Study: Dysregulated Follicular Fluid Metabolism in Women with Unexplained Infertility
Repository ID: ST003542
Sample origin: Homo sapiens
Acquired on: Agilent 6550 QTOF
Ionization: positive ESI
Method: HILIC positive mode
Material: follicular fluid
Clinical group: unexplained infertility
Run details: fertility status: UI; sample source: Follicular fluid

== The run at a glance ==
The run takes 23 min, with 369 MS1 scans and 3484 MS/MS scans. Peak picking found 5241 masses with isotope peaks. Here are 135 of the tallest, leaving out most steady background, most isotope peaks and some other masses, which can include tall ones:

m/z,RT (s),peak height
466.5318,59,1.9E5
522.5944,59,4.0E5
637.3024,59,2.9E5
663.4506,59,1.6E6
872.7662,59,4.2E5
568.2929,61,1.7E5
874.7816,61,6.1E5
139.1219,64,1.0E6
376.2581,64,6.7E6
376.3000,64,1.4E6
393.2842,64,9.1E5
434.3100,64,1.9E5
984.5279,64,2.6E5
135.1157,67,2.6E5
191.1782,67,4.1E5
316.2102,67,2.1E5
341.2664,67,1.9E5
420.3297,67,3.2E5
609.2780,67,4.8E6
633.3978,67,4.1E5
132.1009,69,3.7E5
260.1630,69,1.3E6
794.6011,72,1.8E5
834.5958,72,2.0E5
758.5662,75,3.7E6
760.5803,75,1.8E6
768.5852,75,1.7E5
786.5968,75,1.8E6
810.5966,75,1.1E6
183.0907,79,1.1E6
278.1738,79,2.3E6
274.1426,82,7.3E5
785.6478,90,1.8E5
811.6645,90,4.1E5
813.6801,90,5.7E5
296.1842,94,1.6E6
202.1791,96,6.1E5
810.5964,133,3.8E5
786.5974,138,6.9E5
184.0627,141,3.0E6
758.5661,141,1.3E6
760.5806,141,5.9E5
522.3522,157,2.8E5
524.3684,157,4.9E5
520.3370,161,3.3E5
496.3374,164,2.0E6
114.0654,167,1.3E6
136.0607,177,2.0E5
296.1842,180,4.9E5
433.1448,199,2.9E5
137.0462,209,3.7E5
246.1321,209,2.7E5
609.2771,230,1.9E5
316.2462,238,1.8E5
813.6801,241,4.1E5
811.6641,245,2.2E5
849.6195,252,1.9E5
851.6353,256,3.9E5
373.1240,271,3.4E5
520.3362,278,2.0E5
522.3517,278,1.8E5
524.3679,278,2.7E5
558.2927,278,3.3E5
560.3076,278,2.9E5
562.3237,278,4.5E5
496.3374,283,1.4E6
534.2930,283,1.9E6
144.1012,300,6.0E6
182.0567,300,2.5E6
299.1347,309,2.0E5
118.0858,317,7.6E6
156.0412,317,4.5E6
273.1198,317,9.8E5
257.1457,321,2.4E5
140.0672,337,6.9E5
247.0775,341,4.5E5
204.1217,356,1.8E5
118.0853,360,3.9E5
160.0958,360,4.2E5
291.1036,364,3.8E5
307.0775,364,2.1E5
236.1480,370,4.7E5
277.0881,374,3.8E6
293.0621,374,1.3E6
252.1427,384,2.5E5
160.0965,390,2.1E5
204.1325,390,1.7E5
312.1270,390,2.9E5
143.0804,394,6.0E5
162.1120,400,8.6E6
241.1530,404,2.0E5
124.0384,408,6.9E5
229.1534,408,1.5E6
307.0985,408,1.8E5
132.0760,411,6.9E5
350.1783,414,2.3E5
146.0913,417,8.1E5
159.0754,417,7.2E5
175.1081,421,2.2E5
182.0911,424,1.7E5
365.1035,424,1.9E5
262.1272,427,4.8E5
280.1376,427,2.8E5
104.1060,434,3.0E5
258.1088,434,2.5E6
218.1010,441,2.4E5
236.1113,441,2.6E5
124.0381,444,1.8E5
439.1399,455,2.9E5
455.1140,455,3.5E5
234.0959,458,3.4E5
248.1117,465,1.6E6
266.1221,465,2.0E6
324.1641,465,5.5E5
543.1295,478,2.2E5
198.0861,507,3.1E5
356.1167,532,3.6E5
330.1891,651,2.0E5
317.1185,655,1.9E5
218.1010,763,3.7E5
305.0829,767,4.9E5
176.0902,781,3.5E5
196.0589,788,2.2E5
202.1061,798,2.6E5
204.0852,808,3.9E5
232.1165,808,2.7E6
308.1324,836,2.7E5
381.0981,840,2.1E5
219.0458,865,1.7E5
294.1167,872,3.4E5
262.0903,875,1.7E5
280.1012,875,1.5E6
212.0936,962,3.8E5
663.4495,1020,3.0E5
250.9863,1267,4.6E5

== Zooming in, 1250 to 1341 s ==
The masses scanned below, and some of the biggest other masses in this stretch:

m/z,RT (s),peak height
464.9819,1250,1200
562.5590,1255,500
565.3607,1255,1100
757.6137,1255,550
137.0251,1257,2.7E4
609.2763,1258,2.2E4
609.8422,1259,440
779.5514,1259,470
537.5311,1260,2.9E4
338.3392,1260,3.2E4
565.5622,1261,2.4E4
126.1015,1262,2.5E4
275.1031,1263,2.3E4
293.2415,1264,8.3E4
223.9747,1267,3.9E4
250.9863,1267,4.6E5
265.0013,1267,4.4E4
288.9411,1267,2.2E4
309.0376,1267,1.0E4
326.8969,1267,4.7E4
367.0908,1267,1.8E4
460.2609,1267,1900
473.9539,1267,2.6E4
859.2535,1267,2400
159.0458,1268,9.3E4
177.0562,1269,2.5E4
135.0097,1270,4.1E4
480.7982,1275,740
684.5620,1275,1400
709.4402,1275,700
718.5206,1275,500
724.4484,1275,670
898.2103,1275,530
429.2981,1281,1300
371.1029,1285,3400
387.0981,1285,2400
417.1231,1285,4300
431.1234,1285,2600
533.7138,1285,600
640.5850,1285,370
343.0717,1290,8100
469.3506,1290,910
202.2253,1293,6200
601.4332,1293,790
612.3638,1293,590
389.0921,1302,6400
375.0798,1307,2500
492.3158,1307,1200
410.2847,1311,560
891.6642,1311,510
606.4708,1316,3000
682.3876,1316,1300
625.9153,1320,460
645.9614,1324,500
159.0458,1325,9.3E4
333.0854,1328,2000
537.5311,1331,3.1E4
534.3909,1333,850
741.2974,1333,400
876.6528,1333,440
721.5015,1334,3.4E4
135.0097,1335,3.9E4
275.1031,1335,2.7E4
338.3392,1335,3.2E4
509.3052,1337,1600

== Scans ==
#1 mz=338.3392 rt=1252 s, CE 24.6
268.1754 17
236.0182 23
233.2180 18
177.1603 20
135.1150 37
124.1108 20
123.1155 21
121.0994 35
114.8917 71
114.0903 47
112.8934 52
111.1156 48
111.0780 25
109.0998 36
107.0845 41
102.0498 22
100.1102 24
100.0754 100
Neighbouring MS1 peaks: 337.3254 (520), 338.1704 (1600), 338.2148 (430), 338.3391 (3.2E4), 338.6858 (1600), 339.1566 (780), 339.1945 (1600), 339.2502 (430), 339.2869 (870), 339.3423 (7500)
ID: Ion formula probably C22H44NO+. Confidence 0.87.
Peaks: 100.0754 C5H10NO+; 100.1102 C6H14N+; 107.0845 C8H11+; 109.0998 C8H13+; 111.1156 C8H15+; 114.0903 C6H12NO+; 121.0994 C9H13+; 123.1155 C9H15+; 124.1108 C8H14N+; 135.1150 C10H15+

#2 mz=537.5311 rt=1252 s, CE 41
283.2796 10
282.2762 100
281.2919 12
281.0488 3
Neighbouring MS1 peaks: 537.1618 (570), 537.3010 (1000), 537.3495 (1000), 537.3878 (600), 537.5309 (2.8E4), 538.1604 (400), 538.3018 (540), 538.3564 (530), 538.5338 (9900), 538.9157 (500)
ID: Tentatively N-[2-(hexadecanoylamino)ethyl]hexadecanamide, CCCCCCCCCCCCCCCC(=O)NCCNC(=O)CCCCCCCCCCCCCCC or a related isomer (C34H68N2O2, [M+H]+). Confidence 0.66. Class: Fatty Acyls.
Peaks: 281.2919 C18H37N2+; 282.2762 C18H36NO+

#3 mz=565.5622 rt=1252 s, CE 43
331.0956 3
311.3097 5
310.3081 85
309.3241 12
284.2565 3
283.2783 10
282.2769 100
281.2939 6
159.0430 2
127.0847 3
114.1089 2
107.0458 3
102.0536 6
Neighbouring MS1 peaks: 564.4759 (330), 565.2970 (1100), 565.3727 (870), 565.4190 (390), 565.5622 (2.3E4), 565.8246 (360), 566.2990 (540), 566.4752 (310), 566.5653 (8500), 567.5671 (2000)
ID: Likely N-[2-(hexadecanoylamino)ethyl]octadecanamide, CCCCCCCCCCCCCCCCCC(=O)NCCNC(=O)CCCCCCCCCCCCCCC or a close isomer (C36H72N2O2, [M+H]+). Confidence 0.72.
Peaks: 102.0536 C4H8NO2+; 282.2769 C18H36NO+; 309.3241 C20H41N2+; 310.3081 C20H40NO+

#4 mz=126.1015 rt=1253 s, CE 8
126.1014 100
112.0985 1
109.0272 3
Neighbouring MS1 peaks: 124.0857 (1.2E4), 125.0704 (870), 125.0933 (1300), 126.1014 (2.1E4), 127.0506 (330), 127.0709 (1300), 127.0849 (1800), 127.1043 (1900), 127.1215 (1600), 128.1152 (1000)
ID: Ion formula C6H12N3+; adduct and structure open. This scan alone may not settle the call.

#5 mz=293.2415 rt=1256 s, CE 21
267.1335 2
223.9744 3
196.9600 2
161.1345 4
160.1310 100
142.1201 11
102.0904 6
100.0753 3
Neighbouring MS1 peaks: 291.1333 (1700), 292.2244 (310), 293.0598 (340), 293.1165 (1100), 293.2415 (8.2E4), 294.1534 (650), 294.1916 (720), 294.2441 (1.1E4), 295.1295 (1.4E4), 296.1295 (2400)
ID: [M+H]+ of C14H32N2O4; best candidate, uncertain: Edetol, CC(O)CN(CCN(CC(C)O)CC(C)O)CC(C)O. The call may need more than this one scan. Confidence 0.57.
Peaks: 102.0904 C5H12NO+; 160.1310 C8H18NO2+
Candidates for C14H32N2O4 [M+H]+, with the chance of each: Edetol, CC(O)CN(CCN(CC(C)O)CC(C)O)CC(C)O 0.57; not listed 0.43

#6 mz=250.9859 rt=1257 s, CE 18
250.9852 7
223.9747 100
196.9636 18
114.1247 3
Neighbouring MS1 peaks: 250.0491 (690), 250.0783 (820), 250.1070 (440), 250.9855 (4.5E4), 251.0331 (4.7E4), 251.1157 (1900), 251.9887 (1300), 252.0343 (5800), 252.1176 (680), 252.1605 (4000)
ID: Likely inorganic or metal-containing ion. This scan alone may not settle the call. Confidence 0.78. The spectrum may be mixed.

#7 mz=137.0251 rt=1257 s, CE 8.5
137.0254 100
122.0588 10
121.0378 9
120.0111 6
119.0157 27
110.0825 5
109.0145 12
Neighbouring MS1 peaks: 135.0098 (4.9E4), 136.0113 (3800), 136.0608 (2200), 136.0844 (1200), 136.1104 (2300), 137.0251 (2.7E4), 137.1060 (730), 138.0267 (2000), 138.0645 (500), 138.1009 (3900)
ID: Ion formula probably C4H9O3S+.

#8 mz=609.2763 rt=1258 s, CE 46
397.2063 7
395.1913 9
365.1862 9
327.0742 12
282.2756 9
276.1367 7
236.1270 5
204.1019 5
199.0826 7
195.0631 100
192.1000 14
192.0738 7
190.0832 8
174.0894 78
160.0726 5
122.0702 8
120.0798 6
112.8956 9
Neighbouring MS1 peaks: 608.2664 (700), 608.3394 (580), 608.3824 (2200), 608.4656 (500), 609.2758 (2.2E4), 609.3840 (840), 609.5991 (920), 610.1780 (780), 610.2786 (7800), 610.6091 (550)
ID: [M+H]+ of C33H40N2O9, probably Reserpine, COC(=O)C1C2CC3c4[nH]c5cc(OC)ccc5c4CCN3CC2CC(OC(=O)c2cc(OC)c(OC)c(OC)c2)C1OC. Confidence 0.71.
Peaks: 120.0798 C8H10N+; 174.0894 C11H12NO+; 192.1000 C11H14NO2+; 195.0631 C10H11O4+ (*C(=O)c1cc(OC)c(OC)c(OC)c1); 365.1862 C27H25O+
Candidates for C33H40N2O9 [M+H]+, with the chance of each: Reserpine, COC(=O)C1C2CC3c4[nH]c5cc(OC)ccc5c4CCN3CC2CC(OC(=O)c2cc(OC)c(OC)c(OC)c2)C1OC 0.71; Methoserpidine, COC(=O)C1C2CC3c4[nH]c5ccc(OC)cc5c4CCN3CC2CC(OC(=O)c2cc(OC)c(OC)c(OC)c2)C1OC 0.23; not listed 0.06

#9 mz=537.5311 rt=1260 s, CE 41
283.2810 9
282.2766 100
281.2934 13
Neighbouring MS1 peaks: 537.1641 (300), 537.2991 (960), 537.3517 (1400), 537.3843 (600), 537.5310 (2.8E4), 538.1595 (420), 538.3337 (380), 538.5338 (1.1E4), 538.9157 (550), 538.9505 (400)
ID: Tentatively N-[2-(hexadecanoylamino)ethyl]hexadecanamide, CCCCCCCCCCCCCCCC(=O)NCCNC(=O)CCCCCCCCCCCCCCC or a related isomer (C34H68N2O2, [M+H]+). Confidence 0.67. Class: Fatty Acyls.
Peaks: 282.2766 C18H36NO+

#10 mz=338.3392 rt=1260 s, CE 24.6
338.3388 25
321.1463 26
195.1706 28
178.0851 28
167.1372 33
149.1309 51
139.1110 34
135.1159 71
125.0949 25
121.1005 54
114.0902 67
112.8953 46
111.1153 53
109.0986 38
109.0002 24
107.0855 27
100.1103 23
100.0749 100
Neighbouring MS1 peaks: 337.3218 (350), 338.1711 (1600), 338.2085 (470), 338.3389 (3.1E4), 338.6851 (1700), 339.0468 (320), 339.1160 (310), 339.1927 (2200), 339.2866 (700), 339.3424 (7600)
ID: Ion formula C22H44NO+; adduct and structure open.

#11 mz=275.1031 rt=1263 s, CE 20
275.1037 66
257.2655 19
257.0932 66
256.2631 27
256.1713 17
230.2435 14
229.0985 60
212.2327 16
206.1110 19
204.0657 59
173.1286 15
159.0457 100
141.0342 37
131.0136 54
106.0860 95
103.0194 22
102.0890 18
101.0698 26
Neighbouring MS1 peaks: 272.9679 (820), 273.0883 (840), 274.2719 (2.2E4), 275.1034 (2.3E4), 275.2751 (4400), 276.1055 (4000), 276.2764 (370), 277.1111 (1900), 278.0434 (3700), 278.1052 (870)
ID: Small ions: 101.0698 C4H9N2O+.

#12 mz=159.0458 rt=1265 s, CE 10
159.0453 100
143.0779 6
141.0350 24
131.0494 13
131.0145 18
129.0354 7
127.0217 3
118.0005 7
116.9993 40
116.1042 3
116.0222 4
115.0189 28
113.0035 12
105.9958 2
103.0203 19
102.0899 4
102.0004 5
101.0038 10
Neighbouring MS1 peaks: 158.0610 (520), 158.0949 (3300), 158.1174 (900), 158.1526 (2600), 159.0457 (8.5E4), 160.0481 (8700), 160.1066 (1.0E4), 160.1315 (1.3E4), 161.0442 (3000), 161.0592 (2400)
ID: Losses from the precursor: H2O to 141.0350, C2H4 to 131.0145, C3H6 to 116.9993, C2H6O to 113.0035.

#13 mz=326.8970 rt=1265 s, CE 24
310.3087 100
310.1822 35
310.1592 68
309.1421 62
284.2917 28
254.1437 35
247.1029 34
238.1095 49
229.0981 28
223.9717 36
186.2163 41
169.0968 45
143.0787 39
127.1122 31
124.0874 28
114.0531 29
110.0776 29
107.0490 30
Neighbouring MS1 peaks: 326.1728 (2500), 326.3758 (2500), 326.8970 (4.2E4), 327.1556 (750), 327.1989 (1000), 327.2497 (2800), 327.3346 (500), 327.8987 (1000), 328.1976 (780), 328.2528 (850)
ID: Unassigned.

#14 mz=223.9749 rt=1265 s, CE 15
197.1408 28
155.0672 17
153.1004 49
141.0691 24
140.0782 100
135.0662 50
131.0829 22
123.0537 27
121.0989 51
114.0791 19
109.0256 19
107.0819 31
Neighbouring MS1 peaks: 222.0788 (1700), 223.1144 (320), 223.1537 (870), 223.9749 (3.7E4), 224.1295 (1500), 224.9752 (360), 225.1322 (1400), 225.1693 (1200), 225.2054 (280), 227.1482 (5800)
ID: Not annotated.

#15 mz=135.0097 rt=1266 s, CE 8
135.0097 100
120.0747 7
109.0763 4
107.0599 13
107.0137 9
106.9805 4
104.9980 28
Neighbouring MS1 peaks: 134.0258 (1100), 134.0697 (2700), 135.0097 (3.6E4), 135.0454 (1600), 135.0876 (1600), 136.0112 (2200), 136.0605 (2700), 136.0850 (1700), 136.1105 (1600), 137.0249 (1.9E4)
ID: Losses from the precursor: CO to 107.0137, CH2O to 104.9980.

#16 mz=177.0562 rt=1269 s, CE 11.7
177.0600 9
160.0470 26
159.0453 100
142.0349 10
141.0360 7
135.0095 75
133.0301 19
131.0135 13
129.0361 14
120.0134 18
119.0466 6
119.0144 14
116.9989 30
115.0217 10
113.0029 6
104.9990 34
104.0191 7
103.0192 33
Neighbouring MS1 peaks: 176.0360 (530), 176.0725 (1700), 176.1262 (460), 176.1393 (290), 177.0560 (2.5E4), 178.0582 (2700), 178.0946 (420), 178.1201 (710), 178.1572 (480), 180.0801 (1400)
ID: Likely aluminium adduct ion: AlC5H12NO4+. Confidence 0.73.

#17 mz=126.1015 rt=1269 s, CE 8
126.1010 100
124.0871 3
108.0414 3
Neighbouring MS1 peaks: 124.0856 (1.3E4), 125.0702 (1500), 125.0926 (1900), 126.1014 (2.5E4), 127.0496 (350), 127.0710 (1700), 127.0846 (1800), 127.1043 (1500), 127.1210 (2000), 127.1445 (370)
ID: Ion formula C6H12N3+; adduct and structure open. This scan alone may not settle the call.

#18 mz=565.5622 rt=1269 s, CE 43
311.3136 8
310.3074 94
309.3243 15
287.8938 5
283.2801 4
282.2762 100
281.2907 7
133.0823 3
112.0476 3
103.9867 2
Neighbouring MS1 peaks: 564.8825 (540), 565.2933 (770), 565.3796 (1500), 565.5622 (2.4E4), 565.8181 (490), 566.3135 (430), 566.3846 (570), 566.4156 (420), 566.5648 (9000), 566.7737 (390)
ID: Likely N-[2-(hexadecanoylamino)ethyl]octadecanamide, CCCCCCCCCCCCCCCCCC(=O)NCCNC(=O)CCCCCCCCCCCCCCC or a close isomer (C36H72N2O2, [M+H]+). Confidence 0.71.
Peaks: 282.2762 C18H36NO+; 309.3243 C20H41N2+; 310.3074 C20H40NO+

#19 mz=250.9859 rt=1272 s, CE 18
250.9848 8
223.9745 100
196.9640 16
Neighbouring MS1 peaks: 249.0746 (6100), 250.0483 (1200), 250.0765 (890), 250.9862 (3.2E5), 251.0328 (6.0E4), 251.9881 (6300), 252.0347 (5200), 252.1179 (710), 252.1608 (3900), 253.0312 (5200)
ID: Likely inorganic or metal-containing ion. This scan alone may not settle the call. Confidence 0.78.

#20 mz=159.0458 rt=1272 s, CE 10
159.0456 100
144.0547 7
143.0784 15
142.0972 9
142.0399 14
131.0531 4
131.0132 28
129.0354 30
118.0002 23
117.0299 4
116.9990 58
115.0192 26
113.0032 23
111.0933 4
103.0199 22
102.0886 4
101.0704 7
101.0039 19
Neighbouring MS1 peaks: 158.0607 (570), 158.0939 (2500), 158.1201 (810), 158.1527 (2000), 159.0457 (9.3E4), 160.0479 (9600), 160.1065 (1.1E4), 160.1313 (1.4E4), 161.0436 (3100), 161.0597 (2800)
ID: Losses from the precursor: C2H4 to 131.0132, CH2O to 129.0354, C3H6 to 116.9990, C2H6O to 113.0032.

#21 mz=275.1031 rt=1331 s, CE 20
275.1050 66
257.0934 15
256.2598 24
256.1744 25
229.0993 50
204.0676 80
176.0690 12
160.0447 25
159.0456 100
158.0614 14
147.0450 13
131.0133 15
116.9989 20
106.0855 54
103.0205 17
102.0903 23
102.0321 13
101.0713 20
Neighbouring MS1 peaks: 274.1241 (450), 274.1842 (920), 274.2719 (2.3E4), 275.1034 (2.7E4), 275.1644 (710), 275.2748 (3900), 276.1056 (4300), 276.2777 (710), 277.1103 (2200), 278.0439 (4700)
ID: Small ions: 106.0855 C4H12NO2+, 102.0903 C5H12NO+.

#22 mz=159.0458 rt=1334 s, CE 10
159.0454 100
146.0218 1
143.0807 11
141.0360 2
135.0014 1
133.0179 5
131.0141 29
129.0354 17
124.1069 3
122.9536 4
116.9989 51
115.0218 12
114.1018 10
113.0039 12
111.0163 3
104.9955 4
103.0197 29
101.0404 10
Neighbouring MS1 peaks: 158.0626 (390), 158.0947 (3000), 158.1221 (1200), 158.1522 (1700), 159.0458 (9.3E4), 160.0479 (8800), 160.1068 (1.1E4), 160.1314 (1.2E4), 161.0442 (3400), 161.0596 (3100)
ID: Losses from the precursor: C2H4 to 131.0141, CH2O to 129.0354, C3H6 to 116.9989, C2H6O to 113.0039.

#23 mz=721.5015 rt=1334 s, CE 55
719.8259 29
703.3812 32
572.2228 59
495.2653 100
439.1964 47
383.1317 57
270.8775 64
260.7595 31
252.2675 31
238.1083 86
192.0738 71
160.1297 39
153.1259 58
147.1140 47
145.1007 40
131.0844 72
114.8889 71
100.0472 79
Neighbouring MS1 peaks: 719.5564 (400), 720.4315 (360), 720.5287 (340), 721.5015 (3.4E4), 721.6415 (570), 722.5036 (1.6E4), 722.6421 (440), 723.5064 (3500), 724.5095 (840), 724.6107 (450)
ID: Small ions: 153.1259 C10H17O+, 131.0844 C10H11+.

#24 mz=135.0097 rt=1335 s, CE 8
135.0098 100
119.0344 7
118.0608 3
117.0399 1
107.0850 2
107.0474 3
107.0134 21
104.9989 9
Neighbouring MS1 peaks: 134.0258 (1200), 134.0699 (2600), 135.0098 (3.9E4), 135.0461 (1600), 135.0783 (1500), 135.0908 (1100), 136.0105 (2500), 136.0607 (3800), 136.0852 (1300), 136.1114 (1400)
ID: Losses from the precursor: CH2O to 104.9989.

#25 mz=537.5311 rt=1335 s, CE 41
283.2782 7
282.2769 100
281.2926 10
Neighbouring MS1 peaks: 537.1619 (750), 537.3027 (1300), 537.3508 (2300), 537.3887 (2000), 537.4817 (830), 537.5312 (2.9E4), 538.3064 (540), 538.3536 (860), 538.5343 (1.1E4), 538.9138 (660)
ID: Tentatively N-[2-(hexadecanoylamino)ethyl]hexadecanamide, CCCCCCCCCCCCCCCC(=O)NCCNC(=O)CCCCCCCCCCCCCCC or a related isomer (C34H68N2O2, [M+H]+). Confidence 0.66. Class: Fatty Acyls.
Peaks: 281.2926 C18H37N2+; 282.2769 C18H36NO+

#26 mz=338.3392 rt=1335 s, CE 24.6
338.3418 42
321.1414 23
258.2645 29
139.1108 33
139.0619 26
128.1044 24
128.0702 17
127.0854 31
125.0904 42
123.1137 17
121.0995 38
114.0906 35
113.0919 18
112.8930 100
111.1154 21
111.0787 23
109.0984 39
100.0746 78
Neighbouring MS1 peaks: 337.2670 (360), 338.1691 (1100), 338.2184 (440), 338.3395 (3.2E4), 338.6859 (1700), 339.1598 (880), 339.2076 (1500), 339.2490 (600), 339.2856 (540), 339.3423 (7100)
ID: Ion formula probably C22H44NO+. Much of the strong signal is not assigned to this ion.

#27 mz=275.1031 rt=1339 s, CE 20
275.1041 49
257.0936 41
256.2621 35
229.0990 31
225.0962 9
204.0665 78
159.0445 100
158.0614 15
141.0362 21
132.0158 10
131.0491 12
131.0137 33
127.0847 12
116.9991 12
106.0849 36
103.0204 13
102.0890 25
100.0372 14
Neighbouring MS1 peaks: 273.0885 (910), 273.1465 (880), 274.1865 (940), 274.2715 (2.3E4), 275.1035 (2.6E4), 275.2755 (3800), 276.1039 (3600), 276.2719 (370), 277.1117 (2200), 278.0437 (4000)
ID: Small ions: 106.0849 C4H12NO2+.

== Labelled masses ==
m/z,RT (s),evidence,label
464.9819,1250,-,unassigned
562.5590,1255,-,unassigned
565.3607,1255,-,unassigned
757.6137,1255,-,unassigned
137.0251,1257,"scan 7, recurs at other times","tentatively C4H9O3S+ (perhaps background, or a peak's tail)"
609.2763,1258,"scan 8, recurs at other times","likely Reserpine, C33H40N2O9 [M+H]+, often an added standard (perhaps background, or a peak's tail)"
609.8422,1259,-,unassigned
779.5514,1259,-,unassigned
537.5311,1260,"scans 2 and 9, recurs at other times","tentatively N-[2-(hexadecanoylamino)ethyl]hexadecanamide or an isomer, C34H68N2O2 [M+H]+, usually a lab contaminant (perhaps background, or a peak's tail)"
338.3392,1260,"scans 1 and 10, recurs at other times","tentatively C22H44NO+ (perhaps background, or a peak's tail)"
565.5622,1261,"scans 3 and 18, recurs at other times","likely N-[2-(hexadecanoylamino)ethyl]octadecanamide or an isomer, C36H72N2O2 [M+H]+, usually a lab contaminant (perhaps background, or a peak's tail)"
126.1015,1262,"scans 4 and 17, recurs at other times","probably C6H12N3+ (perhaps background, or a peak's tail)"
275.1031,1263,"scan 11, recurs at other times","unassigned (perhaps background, or a peak's tail)"
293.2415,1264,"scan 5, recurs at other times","tentatively Edetol, C14H32N2O4 [M+H]+, usually a lab contaminant (perhaps background, or a peak's tail)"
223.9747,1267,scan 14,unassigned
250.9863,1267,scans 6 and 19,probably an inorganic or metal-containing ion
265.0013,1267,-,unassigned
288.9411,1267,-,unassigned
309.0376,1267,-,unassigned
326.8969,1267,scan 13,unassigned
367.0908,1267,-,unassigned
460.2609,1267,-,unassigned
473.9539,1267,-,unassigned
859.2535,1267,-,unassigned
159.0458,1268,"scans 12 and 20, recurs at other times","unassigned (perhaps background, or a peak's tail)"
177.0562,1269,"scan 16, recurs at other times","probably an aluminium adduct ion (perhaps background, or a peak's tail)"
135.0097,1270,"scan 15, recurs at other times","unassigned (perhaps background, or a peak's tail)"
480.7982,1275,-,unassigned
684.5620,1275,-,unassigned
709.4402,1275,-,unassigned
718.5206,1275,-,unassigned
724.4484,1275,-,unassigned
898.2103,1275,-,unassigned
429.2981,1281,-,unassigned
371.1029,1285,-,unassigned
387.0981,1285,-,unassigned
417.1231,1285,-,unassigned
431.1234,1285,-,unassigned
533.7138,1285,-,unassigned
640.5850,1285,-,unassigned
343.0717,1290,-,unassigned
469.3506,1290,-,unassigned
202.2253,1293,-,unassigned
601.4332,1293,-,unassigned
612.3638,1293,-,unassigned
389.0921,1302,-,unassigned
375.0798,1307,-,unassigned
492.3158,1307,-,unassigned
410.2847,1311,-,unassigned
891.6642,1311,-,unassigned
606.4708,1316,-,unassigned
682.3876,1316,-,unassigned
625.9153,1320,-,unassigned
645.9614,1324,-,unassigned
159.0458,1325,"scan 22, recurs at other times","unassigned (perhaps background, or a peak's tail)"
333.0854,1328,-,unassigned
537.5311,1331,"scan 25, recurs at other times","tentatively N-[2-(hexadecanoylamino)ethyl]hexadecanamide or an isomer, C34H68N2O2 [M+H]+, usually a lab contaminant (perhaps background, or a peak's tail)"
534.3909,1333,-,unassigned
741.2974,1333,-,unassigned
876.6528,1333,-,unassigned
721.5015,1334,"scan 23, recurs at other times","unassigned (perhaps background, or a peak's tail)"
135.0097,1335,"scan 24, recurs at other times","unassigned (perhaps background, or a peak's tail)"
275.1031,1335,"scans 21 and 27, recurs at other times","unassigned (perhaps background, or a peak's tail)"
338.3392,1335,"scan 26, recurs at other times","tentatively C22H44NO+ (the spectrum may be mixed) (perhaps background, or a peak's tail)"
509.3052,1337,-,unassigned